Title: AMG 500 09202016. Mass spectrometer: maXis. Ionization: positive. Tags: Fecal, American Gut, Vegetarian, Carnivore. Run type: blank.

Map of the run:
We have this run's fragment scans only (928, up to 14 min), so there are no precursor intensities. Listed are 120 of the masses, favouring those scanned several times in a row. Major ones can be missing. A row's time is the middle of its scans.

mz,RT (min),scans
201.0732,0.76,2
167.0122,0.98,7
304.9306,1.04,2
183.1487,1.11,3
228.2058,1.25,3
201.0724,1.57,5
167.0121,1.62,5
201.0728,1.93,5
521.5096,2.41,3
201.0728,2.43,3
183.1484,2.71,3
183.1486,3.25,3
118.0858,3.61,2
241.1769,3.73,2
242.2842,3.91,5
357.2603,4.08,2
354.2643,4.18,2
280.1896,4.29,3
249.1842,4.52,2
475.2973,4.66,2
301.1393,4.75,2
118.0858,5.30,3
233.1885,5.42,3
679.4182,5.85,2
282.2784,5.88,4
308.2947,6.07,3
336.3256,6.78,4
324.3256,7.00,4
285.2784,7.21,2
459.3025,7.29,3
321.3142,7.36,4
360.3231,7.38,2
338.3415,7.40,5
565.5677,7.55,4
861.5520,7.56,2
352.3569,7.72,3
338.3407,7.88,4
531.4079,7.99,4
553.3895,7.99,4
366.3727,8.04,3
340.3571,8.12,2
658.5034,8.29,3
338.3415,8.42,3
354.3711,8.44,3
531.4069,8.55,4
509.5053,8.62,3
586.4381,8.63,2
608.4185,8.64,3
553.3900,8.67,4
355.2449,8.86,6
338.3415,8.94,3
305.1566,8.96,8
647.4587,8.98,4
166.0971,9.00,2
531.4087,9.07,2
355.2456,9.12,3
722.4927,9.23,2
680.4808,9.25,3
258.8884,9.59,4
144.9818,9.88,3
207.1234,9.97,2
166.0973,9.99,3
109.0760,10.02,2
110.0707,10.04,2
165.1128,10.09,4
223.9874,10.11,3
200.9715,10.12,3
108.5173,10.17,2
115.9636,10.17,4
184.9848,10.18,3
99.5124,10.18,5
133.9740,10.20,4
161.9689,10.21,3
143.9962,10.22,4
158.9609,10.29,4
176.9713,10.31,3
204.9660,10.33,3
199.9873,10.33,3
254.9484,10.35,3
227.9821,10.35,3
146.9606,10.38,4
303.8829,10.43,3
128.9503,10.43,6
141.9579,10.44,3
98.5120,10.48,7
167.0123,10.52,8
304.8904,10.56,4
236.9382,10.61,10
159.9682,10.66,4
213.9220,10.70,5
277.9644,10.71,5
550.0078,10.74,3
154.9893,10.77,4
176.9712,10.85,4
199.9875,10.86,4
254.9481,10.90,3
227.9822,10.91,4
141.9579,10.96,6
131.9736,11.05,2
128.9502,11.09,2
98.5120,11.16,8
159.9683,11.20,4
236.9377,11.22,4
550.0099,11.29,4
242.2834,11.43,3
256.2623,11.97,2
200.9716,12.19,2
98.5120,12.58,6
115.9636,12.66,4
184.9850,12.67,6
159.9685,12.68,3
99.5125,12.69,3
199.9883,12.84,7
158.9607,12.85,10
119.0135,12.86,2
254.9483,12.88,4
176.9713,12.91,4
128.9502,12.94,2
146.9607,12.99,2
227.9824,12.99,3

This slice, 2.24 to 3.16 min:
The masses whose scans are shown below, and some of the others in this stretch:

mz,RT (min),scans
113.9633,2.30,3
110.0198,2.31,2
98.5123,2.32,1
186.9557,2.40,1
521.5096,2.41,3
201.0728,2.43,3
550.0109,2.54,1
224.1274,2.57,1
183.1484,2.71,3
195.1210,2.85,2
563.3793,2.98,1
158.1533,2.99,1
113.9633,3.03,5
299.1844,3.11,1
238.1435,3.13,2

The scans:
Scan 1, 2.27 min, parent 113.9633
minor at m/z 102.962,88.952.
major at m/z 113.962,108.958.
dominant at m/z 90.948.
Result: Likely iron adduct ion: FeC2H4NO+. This scan alone may not settle the call.

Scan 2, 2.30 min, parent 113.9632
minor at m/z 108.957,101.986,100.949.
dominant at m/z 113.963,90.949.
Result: Likely iron adduct ion: FeC2H4NO+. This scan alone may not settle the call.

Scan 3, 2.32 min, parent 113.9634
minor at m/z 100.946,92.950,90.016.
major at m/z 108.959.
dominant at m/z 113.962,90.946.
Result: Reads as inorganic or metal-containing ion.

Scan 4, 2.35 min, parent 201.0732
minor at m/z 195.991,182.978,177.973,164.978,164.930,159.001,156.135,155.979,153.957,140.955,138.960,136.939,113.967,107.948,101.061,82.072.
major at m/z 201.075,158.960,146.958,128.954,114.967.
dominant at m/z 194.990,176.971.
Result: Reads as inorganic or metal-containing ion. This scan alone may not settle the call.

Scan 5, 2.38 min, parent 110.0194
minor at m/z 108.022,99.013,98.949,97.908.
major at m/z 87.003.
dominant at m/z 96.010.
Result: Reads as inorganic or metal-containing ion. This scan alone may not settle the call.

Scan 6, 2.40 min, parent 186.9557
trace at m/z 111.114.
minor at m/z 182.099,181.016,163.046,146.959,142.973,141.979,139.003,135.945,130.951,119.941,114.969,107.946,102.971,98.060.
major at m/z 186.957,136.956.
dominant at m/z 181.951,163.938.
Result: Reads as inorganic or metal-containing ion. This scan alone may not settle the call.

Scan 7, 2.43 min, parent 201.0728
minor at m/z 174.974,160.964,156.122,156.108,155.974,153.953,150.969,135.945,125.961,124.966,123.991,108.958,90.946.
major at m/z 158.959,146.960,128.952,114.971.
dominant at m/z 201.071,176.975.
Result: Reads as inorganic or metal-containing ion.

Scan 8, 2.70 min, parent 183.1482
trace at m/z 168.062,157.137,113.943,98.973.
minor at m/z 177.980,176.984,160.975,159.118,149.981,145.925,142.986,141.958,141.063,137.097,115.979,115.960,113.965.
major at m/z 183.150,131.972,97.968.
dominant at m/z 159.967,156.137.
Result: Ion C10H19N2O+, likely [M+H]+ of C10H18N2O; structure open. Some main peaks are unassigned, so the spectrum may be mixed.

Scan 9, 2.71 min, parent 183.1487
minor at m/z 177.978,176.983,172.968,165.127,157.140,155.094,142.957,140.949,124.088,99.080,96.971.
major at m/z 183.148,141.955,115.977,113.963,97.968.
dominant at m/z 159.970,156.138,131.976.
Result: Ion C10H19N2O+, likely [M+H]+ of C10H18N2O; structure open. Some main peaks are unassigned, so the spectrum may be mixed.

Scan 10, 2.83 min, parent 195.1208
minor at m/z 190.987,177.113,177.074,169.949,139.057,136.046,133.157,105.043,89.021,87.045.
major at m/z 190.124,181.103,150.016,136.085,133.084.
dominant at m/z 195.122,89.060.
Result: Precursor loses C4H8 to 139.057.

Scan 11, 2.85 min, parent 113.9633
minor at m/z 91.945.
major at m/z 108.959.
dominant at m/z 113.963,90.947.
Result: Likely iron adduct ion: FeC2H4NO+. This scan alone may not settle the call.

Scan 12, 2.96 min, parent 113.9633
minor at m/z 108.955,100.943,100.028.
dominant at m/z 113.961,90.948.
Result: Likely iron adduct ion: FeC2H4NO+. This scan alone may not settle the call.

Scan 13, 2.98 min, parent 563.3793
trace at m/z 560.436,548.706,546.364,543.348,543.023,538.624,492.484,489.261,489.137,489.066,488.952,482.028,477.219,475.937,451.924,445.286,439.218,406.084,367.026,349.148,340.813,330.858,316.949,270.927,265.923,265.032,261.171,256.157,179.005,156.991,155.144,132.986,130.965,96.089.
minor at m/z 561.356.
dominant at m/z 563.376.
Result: Ion formula probably C27H56NaO10+. This ion alone may not settle the call.

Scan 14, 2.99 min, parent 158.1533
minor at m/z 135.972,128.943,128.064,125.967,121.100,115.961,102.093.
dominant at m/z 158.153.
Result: Composition C9H20NO+; not identified further. This scan alone may not settle the call.

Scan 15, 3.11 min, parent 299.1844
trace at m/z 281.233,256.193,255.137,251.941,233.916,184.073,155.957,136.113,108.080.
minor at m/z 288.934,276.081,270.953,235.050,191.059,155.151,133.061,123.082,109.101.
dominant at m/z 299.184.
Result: Unassigned.

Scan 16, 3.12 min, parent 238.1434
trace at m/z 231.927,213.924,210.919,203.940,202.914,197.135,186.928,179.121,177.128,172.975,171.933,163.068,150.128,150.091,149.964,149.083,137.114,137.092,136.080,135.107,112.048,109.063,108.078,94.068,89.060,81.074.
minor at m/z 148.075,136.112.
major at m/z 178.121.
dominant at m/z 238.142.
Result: Ion C13H20NO3+, likely [M+H]+ of C13H19NO3; structure open. This scan alone may not settle the call.
Peak formulas, by exact mass: m/z 136.112 C9H14N+ | m/z 148.075 C9H10NO+ | m/z 178.121 C11H16NO+ | m/z 238.142 precursor

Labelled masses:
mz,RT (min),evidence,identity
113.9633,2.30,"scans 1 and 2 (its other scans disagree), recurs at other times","probably an iron adduct ion (perhaps background, or a peak's tail)"
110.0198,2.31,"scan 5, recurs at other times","probably an inorganic or metal-containing ion (perhaps background, or a peak's tail)"
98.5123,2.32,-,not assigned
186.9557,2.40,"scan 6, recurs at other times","probably an inorganic or metal-containing ion (perhaps background, or a peak's tail)"
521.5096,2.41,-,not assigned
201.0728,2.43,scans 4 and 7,probably an inorganic or metal-containing ion
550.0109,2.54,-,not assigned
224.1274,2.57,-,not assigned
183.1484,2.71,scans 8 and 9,probably C10H18N2O [M+H]+ (the spectrum may be mixed)
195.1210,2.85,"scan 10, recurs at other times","not assigned (perhaps background, or a peak's tail)"
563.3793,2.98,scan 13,tentatively C27H56NaO10+
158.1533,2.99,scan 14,probably C9H20NO+
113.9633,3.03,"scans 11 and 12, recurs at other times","probably an iron adduct ion (perhaps background, or a peak's tail)"
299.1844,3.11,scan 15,not assigned
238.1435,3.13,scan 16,probably C13H19NO3 [M+H]+